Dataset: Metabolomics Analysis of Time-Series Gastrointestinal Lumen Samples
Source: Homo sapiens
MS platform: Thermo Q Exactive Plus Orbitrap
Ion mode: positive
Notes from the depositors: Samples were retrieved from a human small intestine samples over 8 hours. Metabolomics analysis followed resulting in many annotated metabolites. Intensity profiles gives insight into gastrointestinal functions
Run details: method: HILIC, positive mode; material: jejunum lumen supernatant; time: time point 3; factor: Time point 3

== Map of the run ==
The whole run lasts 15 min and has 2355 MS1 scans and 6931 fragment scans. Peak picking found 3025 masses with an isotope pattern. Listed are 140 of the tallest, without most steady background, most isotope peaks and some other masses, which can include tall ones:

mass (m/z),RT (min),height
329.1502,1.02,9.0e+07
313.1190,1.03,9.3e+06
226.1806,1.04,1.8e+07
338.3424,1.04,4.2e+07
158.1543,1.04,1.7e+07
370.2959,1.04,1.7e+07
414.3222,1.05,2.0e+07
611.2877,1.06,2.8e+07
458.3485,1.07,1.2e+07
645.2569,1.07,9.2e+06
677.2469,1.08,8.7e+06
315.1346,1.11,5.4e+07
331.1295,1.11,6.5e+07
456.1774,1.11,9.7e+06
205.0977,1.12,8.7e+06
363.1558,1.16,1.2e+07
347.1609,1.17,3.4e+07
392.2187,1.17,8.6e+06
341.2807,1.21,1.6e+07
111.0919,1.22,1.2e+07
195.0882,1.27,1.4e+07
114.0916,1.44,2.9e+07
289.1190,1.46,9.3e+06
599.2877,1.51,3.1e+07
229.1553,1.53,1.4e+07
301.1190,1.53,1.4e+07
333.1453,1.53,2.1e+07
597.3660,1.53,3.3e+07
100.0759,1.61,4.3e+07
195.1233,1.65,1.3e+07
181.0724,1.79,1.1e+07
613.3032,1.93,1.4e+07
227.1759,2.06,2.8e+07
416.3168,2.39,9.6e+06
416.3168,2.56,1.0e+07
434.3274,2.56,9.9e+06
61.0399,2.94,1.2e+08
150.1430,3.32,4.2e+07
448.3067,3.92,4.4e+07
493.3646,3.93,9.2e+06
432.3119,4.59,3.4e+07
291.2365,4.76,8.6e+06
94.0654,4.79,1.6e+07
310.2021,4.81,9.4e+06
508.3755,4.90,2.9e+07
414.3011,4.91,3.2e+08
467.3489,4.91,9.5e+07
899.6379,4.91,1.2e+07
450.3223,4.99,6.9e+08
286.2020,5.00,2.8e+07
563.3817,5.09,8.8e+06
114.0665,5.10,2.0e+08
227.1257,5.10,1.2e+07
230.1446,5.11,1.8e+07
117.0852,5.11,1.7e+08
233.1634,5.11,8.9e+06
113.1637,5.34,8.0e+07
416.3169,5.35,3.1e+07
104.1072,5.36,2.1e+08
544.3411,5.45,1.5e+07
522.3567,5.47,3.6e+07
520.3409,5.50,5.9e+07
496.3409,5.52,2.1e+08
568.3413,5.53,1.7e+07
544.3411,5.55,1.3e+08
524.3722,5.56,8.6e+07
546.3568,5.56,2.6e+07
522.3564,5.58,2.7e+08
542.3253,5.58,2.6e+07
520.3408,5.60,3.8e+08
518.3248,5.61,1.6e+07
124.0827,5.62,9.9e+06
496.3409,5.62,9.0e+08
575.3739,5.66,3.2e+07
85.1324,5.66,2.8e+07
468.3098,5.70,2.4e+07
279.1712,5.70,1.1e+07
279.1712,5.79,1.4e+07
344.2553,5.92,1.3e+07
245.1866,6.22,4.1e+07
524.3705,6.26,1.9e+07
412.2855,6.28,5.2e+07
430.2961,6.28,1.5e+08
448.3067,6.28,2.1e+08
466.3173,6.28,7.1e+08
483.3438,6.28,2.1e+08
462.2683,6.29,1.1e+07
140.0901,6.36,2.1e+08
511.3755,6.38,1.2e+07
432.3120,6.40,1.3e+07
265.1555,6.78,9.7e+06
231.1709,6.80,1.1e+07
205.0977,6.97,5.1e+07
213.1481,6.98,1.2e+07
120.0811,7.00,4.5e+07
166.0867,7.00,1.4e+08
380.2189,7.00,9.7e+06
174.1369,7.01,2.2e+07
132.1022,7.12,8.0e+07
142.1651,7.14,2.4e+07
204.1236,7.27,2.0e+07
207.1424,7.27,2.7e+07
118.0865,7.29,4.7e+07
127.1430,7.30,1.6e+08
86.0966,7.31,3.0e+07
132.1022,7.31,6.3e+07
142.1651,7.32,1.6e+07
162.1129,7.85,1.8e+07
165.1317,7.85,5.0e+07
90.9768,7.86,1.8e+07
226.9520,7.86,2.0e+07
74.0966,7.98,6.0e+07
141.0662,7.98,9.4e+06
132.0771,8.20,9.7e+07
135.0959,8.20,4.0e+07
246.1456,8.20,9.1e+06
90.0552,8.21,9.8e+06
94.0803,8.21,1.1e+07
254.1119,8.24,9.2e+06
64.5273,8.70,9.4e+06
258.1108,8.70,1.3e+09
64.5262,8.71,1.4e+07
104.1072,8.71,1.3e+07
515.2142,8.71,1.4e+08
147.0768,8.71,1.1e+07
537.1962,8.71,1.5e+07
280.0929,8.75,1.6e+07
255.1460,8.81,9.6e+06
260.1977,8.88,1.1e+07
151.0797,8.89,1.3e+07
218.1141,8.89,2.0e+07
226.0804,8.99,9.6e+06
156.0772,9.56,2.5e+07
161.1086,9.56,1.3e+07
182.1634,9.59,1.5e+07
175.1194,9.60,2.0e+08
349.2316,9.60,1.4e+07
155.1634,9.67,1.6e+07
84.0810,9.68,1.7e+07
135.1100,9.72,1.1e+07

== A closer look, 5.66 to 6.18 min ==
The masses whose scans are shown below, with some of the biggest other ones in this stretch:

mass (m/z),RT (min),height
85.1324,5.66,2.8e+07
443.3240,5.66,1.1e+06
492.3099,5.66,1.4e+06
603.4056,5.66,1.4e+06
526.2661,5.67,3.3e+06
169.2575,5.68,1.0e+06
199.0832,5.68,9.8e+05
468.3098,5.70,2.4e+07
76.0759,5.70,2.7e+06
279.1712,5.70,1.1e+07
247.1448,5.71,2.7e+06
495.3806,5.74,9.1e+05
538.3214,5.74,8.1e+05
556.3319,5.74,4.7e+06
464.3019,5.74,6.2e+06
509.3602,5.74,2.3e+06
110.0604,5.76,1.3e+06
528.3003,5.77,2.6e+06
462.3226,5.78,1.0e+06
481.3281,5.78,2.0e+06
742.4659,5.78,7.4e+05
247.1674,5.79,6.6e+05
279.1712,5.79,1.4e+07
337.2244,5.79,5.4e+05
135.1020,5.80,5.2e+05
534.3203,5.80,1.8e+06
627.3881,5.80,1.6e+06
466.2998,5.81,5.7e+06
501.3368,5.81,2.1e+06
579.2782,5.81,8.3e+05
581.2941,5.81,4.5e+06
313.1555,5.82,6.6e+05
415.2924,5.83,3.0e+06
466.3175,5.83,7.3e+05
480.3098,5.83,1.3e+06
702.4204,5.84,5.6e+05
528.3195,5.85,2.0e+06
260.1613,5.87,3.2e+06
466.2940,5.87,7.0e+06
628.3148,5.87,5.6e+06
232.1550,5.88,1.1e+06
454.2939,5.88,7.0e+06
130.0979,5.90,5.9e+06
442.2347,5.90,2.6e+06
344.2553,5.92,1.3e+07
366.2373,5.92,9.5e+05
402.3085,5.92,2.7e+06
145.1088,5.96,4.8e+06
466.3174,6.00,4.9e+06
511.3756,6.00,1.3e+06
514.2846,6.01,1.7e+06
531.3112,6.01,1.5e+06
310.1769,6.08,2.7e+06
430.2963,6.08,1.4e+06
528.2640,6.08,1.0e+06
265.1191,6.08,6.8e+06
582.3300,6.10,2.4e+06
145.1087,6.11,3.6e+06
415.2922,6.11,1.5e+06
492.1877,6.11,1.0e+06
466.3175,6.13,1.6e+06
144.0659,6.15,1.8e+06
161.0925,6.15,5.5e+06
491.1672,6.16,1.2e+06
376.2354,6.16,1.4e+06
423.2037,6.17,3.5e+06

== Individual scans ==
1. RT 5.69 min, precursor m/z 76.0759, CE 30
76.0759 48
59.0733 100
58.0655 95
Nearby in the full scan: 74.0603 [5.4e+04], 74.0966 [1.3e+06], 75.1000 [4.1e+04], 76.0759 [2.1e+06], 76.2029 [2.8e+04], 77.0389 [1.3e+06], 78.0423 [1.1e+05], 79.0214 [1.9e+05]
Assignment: Best structure, with high confidence: Trimethylamine N-oxide, C[N+](C)(C)[O-] (C3H9NO, [M+H]+). Class: Organonitrogen compounds.
Chance of each structure for C3H9NO [M+H]+: Trimethylamine N-oxide, C[N+](C)(C)[O-], p=0.90 | something else, p=0.10
Peaks: m/z 76.0759 C3H10NO+ precursor | m/z 58.0655 C3H8N+ (loss of H2O)

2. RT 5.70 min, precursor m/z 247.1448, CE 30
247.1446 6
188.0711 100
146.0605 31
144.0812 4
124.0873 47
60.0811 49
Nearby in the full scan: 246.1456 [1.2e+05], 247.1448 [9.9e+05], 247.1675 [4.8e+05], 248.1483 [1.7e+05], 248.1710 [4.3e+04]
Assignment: [M+H]+, C14H18N2O2, [nH]1cc(CC(C(=O)[O-])[N+](C)(C)C)c2ccccc12, Hypaphorine [level 2].
Peaks: m/z 247.1446 C14H19N2O2+ precursor | m/z 188.0711 C11H10NO2+ (loss of C3H9N) | m/z 146.0605 C9H8NO+ | m/z 144.0812 C10H10N+ | m/z 60.0811 C3H10N+ protonated trimethylamine

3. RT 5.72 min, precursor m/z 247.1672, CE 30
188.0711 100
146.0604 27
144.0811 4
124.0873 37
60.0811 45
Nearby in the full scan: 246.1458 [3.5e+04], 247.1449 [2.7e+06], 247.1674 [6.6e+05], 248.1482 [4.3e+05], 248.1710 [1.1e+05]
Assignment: Composition C12H19N6+; not identified further. This scan alone may not settle the call. Much of the strong signal is not assigned to this ion. The spectrum may be mixed.

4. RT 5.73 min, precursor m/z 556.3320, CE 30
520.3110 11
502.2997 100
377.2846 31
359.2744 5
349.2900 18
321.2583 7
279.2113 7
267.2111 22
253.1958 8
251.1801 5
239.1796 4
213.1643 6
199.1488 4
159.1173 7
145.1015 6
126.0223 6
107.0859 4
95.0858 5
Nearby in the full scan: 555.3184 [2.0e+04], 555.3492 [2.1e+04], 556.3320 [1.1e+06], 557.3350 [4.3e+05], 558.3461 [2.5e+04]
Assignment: Likely formula C29H49NO7S ([M+H]+, ion C29H50NO7S+). Class: Steroids and steroid derivatives.
Peaks: m/z 520.3110 C29H46NO5S+ (loss of 2 H2O) | m/z 502.2997 C29H44NO4S+ (loss of 3 H2O) | m/z 377.2846 C27H37O+ | m/z 359.2744 C27H35+ | m/z 349.2900 C26H37+ | m/z 279.2113 C21H27+ | m/z 267.2111 C20H27+ | m/z 253.1958 C19H25+ | m/z 251.1801 C19H23+ | m/z 213.1643 C16H21+ | m/z 199.1488 C15H19+ | m/z 159.1173 C12H15+ | m/z 145.1015 C11H13+ | m/z 126.0223 C2H8NO3S+ | m/z 95.0858 C7H11+

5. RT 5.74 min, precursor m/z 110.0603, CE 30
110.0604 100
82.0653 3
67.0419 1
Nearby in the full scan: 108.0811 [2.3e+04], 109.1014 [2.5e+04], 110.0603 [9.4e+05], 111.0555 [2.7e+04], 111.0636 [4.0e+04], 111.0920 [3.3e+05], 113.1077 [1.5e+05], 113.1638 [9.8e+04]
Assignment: Likely formula C6H7NO ([M+H]+, ion C6H8NO+).
Chance of each structure for C6H7NO [M+H]+: Cn1cccc1C=O, p=0.35 | 3-Hydroxy-2-methylpyridine, Cc1ncccc1O, p=0.07 | 6-Methyl-3-hydroxypyridine, Cc1ccc(O)cn1, p=0.05 | something else, p=0.53
Peaks: m/z 110.0604 C6H8NO+ precursor | m/z 82.0653 C5H8N+ (loss of CO)

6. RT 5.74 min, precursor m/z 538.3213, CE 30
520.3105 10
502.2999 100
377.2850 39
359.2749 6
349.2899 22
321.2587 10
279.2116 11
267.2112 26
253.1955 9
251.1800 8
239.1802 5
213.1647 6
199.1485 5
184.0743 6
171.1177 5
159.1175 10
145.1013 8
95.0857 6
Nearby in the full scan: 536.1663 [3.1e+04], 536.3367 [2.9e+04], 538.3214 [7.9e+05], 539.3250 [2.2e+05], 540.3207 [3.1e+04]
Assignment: Appears at about the same time as scan 4, and together they fit one molecule, C29H49NO7S, as [M+H]+ there and [M+H-H2O]+ here. That would make the ion C29H48NO6S+.
Peaks: m/z 520.3105 C29H46NO5S+ (loss of H2O) | m/z 502.2999 C29H44NO4S+ (loss of 2 H2O) | m/z 377.2850 C27H37O+ | m/z 359.2749 C27H35+ | m/z 349.2899 C26H37+ | m/z 321.2587 C24H33+ | m/z 279.2116 C21H27+ | m/z 267.2112 C20H27+ | m/z 253.1955 C19H25+ | m/z 251.1800 C19H23+ | m/z 239.1802 C18H23+ | m/z 213.1647 C16H21+ | m/z 199.1485 C15H19+ | m/z 171.1177 C13H15+ | m/z 159.1175 C12H15+ | m/z 145.1013 C11H13+ | m/z 95.0857 C7H11+

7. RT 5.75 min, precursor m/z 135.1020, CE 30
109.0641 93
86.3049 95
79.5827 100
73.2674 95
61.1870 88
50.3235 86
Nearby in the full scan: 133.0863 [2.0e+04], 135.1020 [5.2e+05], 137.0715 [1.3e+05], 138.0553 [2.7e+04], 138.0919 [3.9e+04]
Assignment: Tentative composition C6H15O3+. This scan alone may not settle the call. Much of the strong signal is not assigned to this ion.

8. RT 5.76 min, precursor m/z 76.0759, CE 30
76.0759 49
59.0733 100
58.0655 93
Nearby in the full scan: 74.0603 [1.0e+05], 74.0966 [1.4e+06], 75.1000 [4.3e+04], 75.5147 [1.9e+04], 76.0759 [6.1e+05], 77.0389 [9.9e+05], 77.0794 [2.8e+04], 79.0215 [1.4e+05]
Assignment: Best structure, with high confidence: Trimethylamine N-oxide, C[N+](C)(C)[O-] (C3H9NO, [M+H]+). Class: Organonitrogen compounds.
Chance of each structure for C3H9NO [M+H]+: Trimethylamine N-oxide, C[N+](C)(C)[O-], p=0.90 | something else, p=0.10
Peaks: m/z 76.0759 C3H10NO+ precursor | m/z 58.0655 C3H8N+ (loss of H2O)

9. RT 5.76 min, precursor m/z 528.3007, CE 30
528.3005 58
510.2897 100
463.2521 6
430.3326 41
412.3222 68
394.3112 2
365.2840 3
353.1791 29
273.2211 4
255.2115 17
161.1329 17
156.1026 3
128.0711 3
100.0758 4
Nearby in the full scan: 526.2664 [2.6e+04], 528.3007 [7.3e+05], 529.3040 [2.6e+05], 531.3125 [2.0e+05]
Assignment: Likely formula C27H45NO7S ([M+H]+, ion C27H46NO7S+). Class: Steroids and steroid derivatives.
Peaks: m/z 528.3005 C27H46NO7S+ precursor | m/z 510.2897 C27H44NO6S+ (loss of H2O) | m/z 463.2521 C26H39O5S+ | m/z 430.3326 C27H44NO3+ (loss of H2O4S) | m/z 353.1791 C19H29O4S+ | m/z 273.2211 C19H29O+ | m/z 255.2115 C19H27+ | m/z 161.1329 C12H17+ | m/z 100.0758 C5H10NO+

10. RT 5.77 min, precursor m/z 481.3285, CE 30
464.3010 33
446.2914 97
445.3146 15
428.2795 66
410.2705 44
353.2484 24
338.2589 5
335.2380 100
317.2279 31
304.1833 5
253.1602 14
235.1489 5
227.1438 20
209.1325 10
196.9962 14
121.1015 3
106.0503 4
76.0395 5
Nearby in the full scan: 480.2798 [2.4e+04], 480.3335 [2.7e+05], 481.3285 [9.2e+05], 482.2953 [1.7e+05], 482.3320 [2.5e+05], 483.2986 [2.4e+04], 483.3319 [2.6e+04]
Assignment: [M+NH4]+ of C26H41NO6; best candidate, uncertain: 7-oxo-glycodeoxycholate, CC(CCC(=O)NCC(=O)O)C1CCC2C3C(=O)CC4CC(O)CCC4(C)C3CC(O)C12C. Class: Steroids and steroid derivatives.
Chance of each structure for C26H41NO6 [M+NH4]+: 7-oxo-glycodeoxycholate, CC(CCC(=O)NCC(=O)O)C1CCC2C3C(=O)CC4CC(O)CCC4(C)C3CC(O)C12C, p=0.60 | something else, p=0.40
Peaks: m/z 464.3010 C26H42NO6+ (loss of NH3) | m/z 446.2914 C26H40NO5+ (loss of H2O + NH3) | m/z 428.2795 C26H38NO4+ (loss of 2 H2O + NH3) | m/z 410.2705 C26H36NO3+ | m/z 353.2484 C24H33O2+ | m/z 335.2380 C24H31O+ | m/z 317.2279 C24H29+ | m/z 253.1602 C18H21O+ | m/z 235.1489 C18H19+ | m/z 227.1438 C16H19O+ | m/z 209.1325 C16H17+ | m/z 106.0503 C3H8NO3+ | m/z 76.0395 C2H6NO2+

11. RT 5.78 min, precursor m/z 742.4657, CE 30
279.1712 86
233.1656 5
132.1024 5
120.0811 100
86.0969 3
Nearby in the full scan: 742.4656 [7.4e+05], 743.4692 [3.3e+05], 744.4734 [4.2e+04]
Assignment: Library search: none. Formula candidates: C41H64N3O9+ 0.42. Fragments with one fitting formula: 120.0811 C8H10N+. Possible markers: 120.0811 (phenylalanine immonium).

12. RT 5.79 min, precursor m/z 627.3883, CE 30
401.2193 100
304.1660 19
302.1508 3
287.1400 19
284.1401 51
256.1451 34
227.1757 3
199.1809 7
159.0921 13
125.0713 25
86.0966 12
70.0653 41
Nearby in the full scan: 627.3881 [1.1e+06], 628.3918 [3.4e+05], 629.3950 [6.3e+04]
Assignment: Likely formula C33H50N6O6 ([M+H]+, ion C33H51N6O6+). Class: Polypeptides.
Chance of each structure for C33H50N6O6 [M+H]+: CCC(C)C(N)C(=O)NC(C(=O)N1CCCC1C(=O)NC(Cc1c[nH]c2ccccc12)C(=O)NC(C(=O)O)C(C)C)C(C)CC (in silico), p=0.08 | CCC(C)C(NC(=O)C(N)CC(C)C)C(=O)N1CCCC1C(=O)NC(Cc1c[nH]c2ccccc12)C(=O)NC(C(=O)O)C(C)C (in silico), p=0.07 | something else, p=0.85
Peaks: m/z 401.2193 C21H29N4O4+ | m/z 304.1660 C16H22N3O3+ | m/z 287.1400 C16H19N2O3+ | m/z 284.1401 C16H18N3O2+ | m/z 256.1451 C15H18N3O+ | m/z 199.1809 C11H23N2O+ | m/z 159.0921 C10H11N2+ | m/z 125.0713 C6H9N2O+ | m/z 86.0966 C5H12N+ | m/z 70.0653 C4H8N+

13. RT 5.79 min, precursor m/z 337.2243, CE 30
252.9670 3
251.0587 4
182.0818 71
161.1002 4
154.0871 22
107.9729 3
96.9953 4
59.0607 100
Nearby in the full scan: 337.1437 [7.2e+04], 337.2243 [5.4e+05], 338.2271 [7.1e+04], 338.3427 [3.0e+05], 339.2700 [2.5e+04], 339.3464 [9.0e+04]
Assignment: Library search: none. Formula candidates: C17H29N4O3+ 0.88. The first would be C17H28N4O3 as [M+H]+. If C17H29N4O3+: assigned product ions: 182.0818 C9H12NO3+, 154.0871 C8H12NO2+, 59.0607 C2H7N2+.

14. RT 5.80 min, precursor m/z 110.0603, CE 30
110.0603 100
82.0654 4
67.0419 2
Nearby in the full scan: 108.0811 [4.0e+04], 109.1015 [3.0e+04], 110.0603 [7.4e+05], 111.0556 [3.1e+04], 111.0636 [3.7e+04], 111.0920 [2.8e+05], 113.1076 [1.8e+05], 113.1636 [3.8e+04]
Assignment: Likely formula C6H7NO ([M+H]+, ion C6H8NO+).
Chance of each structure for C6H7NO [M+H]+: Cn1cccc1C=O, p=0.35 | 3-Hydroxy-2-methylpyridine, Cc1ncccc1O, p=0.07 | 6-Methyl-3-hydroxypyridine, Cc1ccc(O)cn1, p=0.05 | something else, p=0.53
Peaks: m/z 110.0603 C6H8NO+ precursor | m/z 82.0654 C5H8N+ (loss of CO)

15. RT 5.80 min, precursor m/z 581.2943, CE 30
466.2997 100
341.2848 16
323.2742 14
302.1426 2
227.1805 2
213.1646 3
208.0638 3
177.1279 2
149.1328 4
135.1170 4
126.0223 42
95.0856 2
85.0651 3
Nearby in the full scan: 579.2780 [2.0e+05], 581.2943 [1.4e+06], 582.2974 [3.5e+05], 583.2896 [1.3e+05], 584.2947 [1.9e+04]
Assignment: Composition C26H49N2O8S2+; not identified further.

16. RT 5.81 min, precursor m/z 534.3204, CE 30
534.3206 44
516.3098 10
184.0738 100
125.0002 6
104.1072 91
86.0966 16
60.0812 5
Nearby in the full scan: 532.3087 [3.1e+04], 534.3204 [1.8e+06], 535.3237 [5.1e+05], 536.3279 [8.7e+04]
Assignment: Probably PC 18:2, C26H48NO8P, as [M+H]+.
Peaks: m/z 534.3206 C26H49NO8P+ precursor | m/z 516.3098 C26H47NO7P+ (loss of H2O) | m/z 184.0738 C5H15NO4P+ | m/z 125.0002 C2H6O4P+ | m/z 104.1072 C5H14NO+ | m/z 86.0966 C5H12N+ | m/z 60.0812 C3H10N+

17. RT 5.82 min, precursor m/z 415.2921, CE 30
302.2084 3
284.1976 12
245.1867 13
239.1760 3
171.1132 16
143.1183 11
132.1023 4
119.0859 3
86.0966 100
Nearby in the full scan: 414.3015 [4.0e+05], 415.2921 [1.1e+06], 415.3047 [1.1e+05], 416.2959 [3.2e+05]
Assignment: Likely formula C20H38N4O5 ([M+H]+, ion C20H39N4O5+). Class: Polypeptides.
Peaks: m/z 284.1976 C14H26N3O3+ | m/z 245.1867 C12H25N2O3+ | m/z 171.1132 C8H15N2O2+ | m/z 143.1183 C7H15N2O+ | m/z 132.1023 C6H14NO2+ | m/z 86.0966 C5H12N+

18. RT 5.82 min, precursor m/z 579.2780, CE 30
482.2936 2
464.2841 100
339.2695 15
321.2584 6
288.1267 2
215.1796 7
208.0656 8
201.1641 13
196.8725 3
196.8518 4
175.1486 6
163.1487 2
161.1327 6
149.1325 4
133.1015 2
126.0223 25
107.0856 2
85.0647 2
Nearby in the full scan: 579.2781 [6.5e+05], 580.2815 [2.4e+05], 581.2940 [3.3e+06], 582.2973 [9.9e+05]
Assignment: Tentative composition C29H48KO7S+. This ion alone may not settle the call.

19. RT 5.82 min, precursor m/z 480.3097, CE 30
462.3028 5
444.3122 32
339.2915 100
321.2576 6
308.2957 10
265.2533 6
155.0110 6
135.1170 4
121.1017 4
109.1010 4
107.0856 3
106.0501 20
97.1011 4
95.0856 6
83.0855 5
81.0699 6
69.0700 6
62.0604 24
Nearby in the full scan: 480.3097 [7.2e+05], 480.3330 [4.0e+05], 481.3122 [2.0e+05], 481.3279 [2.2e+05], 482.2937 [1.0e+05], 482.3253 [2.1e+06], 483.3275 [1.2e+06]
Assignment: [M+H]+ of LPE 18:1, C23H46NO7P (rule-based lipid annotation).
Peaks: m/z 308.2957 C20H38NO+ | m/z 265.2533 C18H33O+ | m/z 155.0110 C3H8O5P+ | m/z 135.1170 C10H15+ | m/z 121.1017 C9H13+ | m/z 109.1010 C8H13+ | m/z 106.0501 C3H8NO3+ | m/z 97.1011 C7H13+ | m/z 95.0856 C7H11+ | m/z 83.0855 C6H11+ | m/z 81.0699 C6H9+ | m/z 69.0700 C5H9+ | m/z 62.0604 C2H8NO+

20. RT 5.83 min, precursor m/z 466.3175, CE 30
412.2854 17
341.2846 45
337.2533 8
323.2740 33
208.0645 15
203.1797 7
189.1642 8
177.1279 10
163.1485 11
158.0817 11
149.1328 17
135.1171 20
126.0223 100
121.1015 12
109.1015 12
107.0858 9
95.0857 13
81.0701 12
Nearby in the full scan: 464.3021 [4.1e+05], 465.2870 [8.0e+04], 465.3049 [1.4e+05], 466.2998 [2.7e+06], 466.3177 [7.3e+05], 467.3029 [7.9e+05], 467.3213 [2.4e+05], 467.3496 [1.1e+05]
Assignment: Tentative composition C26H44NO6+. The spectrum may be mixed.
Peaks: m/z 412.2854 C26H38NO3+ (loss of 3 H2O) | m/z 341.2846 C24H37O+ | m/z 337.2533 C24H33O+ | m/z 323.2740 C24H35+ | m/z 203.1797 C15H23+ | m/z 189.1642 C14H21+ | m/z 177.1279 C12H17O+ | m/z 163.1485 C12H19+ | m/z 158.0817 C7H12NO3+ | m/z 149.1328 C11H17+ | m/z 135.1171 C10H15+ | m/z 121.1015 C9H13+ | m/z 109.1015 C8H13+ | m/z 107.0858 C8H11+ | m/z 95.0857 C7H11+ | m/z 81.0701 C6H9+

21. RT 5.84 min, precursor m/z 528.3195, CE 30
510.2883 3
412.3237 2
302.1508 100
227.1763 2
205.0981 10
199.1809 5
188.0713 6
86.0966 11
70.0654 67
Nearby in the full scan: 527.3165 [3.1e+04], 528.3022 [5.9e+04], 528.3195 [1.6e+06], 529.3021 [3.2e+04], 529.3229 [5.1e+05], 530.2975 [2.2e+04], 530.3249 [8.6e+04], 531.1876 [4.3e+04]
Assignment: Likely formula C28H41N5O5 ([M+H]+, ion C28H42N5O5+).
Chance of each structure for C28H41N5O5 [M+H]+: CCC(C)C(NC(=O)C(N)CC(C)C)C(=O)N1CCCC1C(=O)NC(Cc1c[nH]c2ccccc12)C(=O)O (in silico), p=0.07 | CCC(C)C(N)C(=O)NC(C(=O)N1CCCC1C(=O)NC(Cc1c[nH]c2ccccc12)C(=O)O)C(C)CC (in silico), p=0.04 | something else, p=0.89
Peaks: m/z 302.1508 C16H20N3O3+ | m/z 205.0981 C11H13N2O2+ | m/z 199.1809 C11H23N2O+ | m/z 188.0713 C11H10NO2+ | m/z 86.0966 C5H12N+ | m/z 70.0654 C4H8N+

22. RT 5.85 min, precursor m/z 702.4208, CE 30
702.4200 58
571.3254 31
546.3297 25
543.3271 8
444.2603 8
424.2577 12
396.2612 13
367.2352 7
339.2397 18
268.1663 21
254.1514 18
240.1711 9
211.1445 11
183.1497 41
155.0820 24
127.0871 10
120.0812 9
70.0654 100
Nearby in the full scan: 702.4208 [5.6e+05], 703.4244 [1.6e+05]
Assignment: Likely formula C35H55N7O8 ([M+H]+, ion C35H56N7O8+). Class: Polypeptides.
Peaks: m/z 702.4200 C35H56N7O8+ precursor | m/z 571.3254 C29H43N6O6+ | m/z 546.3297 C28H44N5O6+ | m/z 367.2352 C18H31N4O4+ | m/z 339.2397 C17H31N4O3+ | m/z 268.1663 C13H22N3O3+ | m/z 254.1514 C12H20N3O3+ | m/z 240.1711 C12H22N3O2+ | m/z 211.1445 C11H19N2O2+ | m/z 183.1497 C10H19N2O+ | m/z 155.0820 C7H11N2O2+ | m/z 127.0871 C6H11N2O+ | m/z 120.0812 C8H10N+ | m/z 70.0654 C4H8N+

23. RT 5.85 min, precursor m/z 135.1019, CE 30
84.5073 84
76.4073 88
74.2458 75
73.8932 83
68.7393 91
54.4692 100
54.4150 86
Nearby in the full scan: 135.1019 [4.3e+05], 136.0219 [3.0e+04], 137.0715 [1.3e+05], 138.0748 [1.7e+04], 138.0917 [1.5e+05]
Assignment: Composition C6H15O3+; not identified further. This scan alone may not settle the call. Much of the strong signal is not assigned to this ion.

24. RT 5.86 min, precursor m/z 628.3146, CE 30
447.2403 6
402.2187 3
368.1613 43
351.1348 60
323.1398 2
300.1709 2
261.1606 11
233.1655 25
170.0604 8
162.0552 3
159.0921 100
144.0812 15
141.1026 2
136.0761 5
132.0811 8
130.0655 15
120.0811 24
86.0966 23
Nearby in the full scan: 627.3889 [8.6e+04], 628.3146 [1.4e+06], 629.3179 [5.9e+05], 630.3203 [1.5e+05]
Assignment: Likely formula C35H41N5O6 ([M+H]+, ion C35H42N5O6+). Class: Polypeptides.
Chance of each structure for C35H41N5O6 [M+H]+: CCC(C)C(NC(=O)C(N)Cc1ccccc1)C(=O)NC(Cc1c[nH]c2ccccc12)C(=O)NC(Cc1ccc(O)cc1)C(=O)O (in silico), p=0.09 | CC(C)CC(NC(=O)C(N)Cc1ccccc1)C(=O)NC(Cc1c[nH]c2ccccc12)C(=O)NC(Cc1ccc(O)cc1)C(=O)O (in silico), p=0.04 | something else, p=0.87
Peaks: m/z 447.2403 C26H31N4O3+ | m/z 368.1613 C20H22N3O4+ | m/z 351.1348 C20H19N2O4+ | m/z 261.1606 C15H21N2O2+ | m/z 233.1655 C14H21N2O+ | m/z 170.0604 C11H8NO+ | m/z 159.0921 C10H11N2+ | m/z 144.0812 C10H10N+ | m/z 136.0761 C8H10NO+ | m/z 132.0811 C9H10N+ | m/z 130.0655 C9H8N+ | m/z 120.0811 C8H10N+ | m/z 86.0966 C5H12N+

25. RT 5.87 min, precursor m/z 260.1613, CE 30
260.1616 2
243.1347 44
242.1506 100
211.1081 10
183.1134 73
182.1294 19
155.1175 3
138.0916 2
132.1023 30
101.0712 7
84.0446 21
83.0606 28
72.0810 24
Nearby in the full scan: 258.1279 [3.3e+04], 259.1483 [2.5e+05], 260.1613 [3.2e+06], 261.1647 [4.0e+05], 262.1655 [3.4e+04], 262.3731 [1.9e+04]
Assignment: Likely formula C11H21N3O4 ([M+H]+, ion C11H22N3O4+). Class: Carboxylic acids and derivatives.
Chance of each structure for C11H21N3O4 [M+H]+: COC(=O)C(NC(=O)C(N)CCC(N)=O)C(C)C (in silico), p=0.12 | something else, p=0.88
Peaks: m/z 260.1616 C11H22N3O4+ precursor | m/z 243.1347 C11H19N2O4+ (loss of NH3) | m/z 242.1506 C11H20N3O3+ (loss of H2O) | m/z 211.1081 C10H15N2O3+ | m/z 183.1134 C9H15N2O2+ (loss of C2H7NO2) | m/z 182.1294 C9H16N3O+ (loss of C2H6O3) | m/z 132.1023 C6H14NO2+ | m/z 101.0712 C4H9N2O+ | m/z 84.0446 C4H6NO+ | m/z 83.0606 C4H7N2+ | m/z 72.0810 C4H10N+

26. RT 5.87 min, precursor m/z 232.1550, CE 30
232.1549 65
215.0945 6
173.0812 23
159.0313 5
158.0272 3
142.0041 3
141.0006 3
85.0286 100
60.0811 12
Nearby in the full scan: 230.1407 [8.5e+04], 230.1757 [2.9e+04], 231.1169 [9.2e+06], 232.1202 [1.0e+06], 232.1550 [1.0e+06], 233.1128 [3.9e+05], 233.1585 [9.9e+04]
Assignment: Composition C11H22NO4+; not identified further. Class: Fatty Acyls.
Peaks: m/z 232.1549 C11H22NO4+ precursor | m/z 173.0812 C8H13O4+ (loss of C3H9N) | m/z 85.0286 C4H5O2+ | m/z 60.0811 C3H10N+

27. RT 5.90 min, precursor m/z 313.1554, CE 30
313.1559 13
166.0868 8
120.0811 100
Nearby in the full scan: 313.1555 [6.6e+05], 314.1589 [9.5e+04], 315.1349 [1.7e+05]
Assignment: Likely Phe-Phe, NC(Cc1ccccc1)C(=O)NC(Cc1ccccc1)C(=O)O or a close isomer (C18H20N2O3, [M+H]+). Class: Carboxylic acids and derivatives.
Chance of each structure for C18H20N2O3 [M+H]+: Phe-Phe, NC(Cc1ccccc1)C(=O)NC(Cc1ccccc1)C(=O)O, p=0.21 | Cc1ccc(NC(=O)NC(Cc2ccccc2)C(=O)O)cc1C, p=0.05 | something else, p=0.74
Peaks: m/z 313.1559 C18H21N2O3+ precursor | m/z 166.0868 C9H12NO2+ | m/z 120.0811 C8H10N+

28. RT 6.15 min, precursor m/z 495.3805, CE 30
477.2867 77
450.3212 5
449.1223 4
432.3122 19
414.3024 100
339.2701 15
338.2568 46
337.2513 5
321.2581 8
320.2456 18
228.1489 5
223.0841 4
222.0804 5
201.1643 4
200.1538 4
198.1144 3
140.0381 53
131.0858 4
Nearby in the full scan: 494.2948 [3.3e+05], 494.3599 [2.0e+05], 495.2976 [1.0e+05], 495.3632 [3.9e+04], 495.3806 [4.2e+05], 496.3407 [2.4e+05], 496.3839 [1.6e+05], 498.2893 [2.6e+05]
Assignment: Tentative composition C28H51N2O5+. Class: Steroids and steroid derivatives. This scan alone may not settle the call.
Peaks: m/z 450.3212 C26H44NO5+ (loss of C2H7N) | m/z 432.3122 C26H42NO4+ | m/z 414.3024 C26H40NO3+ | m/z 338.2568 C19H34N2O3+• | m/z 320.2456 C19H32N2O2+• | m/z 131.0858 C10H11+

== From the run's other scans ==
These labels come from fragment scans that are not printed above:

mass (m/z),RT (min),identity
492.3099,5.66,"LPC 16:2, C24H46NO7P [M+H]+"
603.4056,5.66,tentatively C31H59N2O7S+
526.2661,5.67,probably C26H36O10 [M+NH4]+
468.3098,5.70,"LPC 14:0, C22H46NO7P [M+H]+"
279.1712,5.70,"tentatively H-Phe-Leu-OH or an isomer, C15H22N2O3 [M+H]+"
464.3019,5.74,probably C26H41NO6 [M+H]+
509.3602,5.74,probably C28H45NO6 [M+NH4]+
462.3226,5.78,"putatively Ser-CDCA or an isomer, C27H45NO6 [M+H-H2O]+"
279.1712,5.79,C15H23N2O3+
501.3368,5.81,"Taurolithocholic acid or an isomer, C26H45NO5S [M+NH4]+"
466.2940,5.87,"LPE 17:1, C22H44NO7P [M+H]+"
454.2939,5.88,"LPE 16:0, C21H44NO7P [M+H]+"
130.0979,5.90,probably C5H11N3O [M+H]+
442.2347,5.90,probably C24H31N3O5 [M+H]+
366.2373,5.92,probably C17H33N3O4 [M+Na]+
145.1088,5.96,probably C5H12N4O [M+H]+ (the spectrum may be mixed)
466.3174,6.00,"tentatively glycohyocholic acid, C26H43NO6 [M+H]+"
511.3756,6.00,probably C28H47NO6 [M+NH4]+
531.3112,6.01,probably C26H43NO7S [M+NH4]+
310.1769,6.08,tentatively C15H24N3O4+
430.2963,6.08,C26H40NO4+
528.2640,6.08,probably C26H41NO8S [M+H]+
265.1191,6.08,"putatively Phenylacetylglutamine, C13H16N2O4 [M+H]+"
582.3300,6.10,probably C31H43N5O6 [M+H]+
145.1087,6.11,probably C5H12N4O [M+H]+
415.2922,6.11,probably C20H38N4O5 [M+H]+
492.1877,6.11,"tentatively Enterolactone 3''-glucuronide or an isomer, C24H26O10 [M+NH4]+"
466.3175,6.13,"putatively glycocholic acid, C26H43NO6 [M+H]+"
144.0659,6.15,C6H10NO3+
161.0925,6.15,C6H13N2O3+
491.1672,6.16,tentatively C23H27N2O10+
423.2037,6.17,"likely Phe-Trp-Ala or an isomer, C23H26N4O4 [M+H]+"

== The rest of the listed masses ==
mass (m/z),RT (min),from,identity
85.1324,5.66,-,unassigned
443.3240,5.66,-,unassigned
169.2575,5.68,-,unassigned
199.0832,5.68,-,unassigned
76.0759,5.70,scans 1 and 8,"Trimethylamine N-oxide, C3H9NO [M+H]+"
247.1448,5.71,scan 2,"putatively Hypaphorine, C14H18N2O2 [M+H]+"
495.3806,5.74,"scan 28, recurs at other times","tentatively C28H51N2O5+ (perhaps background, or a peak's tail)"
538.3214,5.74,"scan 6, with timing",probably [M+H-H2O]+ of the molecule that gives 556.3319 (C29H49NO7S)
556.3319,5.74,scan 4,probably C29H49NO7S [M+H]+
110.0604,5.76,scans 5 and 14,probably C6H7NO [M+H]+
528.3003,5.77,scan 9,probably C27H45NO7S [M+H]+
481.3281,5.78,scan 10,"tentatively 7-oxo-glycodeoxycholate, C26H41NO6 [M+NH4]+"
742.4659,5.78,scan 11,unassigned
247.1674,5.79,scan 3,probably C12H19N6+ (the spectrum may be mixed)
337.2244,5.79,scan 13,unassigned
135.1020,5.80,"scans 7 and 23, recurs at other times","tentatively C6H15O3+ (the spectrum may be mixed) (perhaps background, or a peak's tail)"
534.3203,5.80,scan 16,"likely PC 18:2, C26H48NO8P [M+H]+"
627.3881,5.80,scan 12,probably C33H50N6O6 [M+H]+
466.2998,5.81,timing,probably [M+H-H2O]+ of the molecule that gives 501.3368 (Taurolithocholic acid or an isomer)
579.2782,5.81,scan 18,tentatively C29H48KO7S+
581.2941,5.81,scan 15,probably C26H49N2O8S2+
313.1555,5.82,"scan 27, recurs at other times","likely Phe-Phe or an isomer, C18H20N2O3 [M+H]+ (perhaps background, or a peak's tail)"
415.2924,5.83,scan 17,probably C20H38N4O5 [M+H]+
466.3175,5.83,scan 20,tentatively C26H44NO6+ (the spectrum may be mixed)
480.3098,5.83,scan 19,"LPE 18:1, C23H46NO7P [M+H]+"
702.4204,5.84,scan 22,probably C35H55N7O8 [M+H]+
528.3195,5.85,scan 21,probably C28H41N5O5 [M+H]+
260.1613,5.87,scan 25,probably C11H21N3O4 [M+H]+
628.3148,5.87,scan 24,probably C35H41N5O6 [M+H]+
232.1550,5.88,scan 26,C11H22NO4+
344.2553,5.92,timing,probably [M+H]+ of the molecule that gives 366.2373 (C17H33N3O4)
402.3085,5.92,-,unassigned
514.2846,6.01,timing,probably [M+H]+ of the molecule that gives 531.3112 (C26H43NO7S)
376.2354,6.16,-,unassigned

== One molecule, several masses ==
- At 5.74 min, 2 masses probably come from one molecule, C29H49NO7S: 556.3319 [M+H]+ and 538.3214 [M+H-H2O]+.
- At 5.81 min, 2 masses probably come from one molecule, Taurolithocholic acid or an isomer (C26H45NO5S): 501.3368 [M+NH4]+ and 466.2998 [M+H-H2O]+.
- At 5.92 min, 2 masses probably come from one molecule, C17H33N3O4: 366.2373 [M+Na]+ and 344.2553 [M+H]+.
- At 6.01 min, 2 masses probably come from one molecule, C26H43NO7S: 531.3112 [M+NH4]+ and 514.2846 [M+H]+.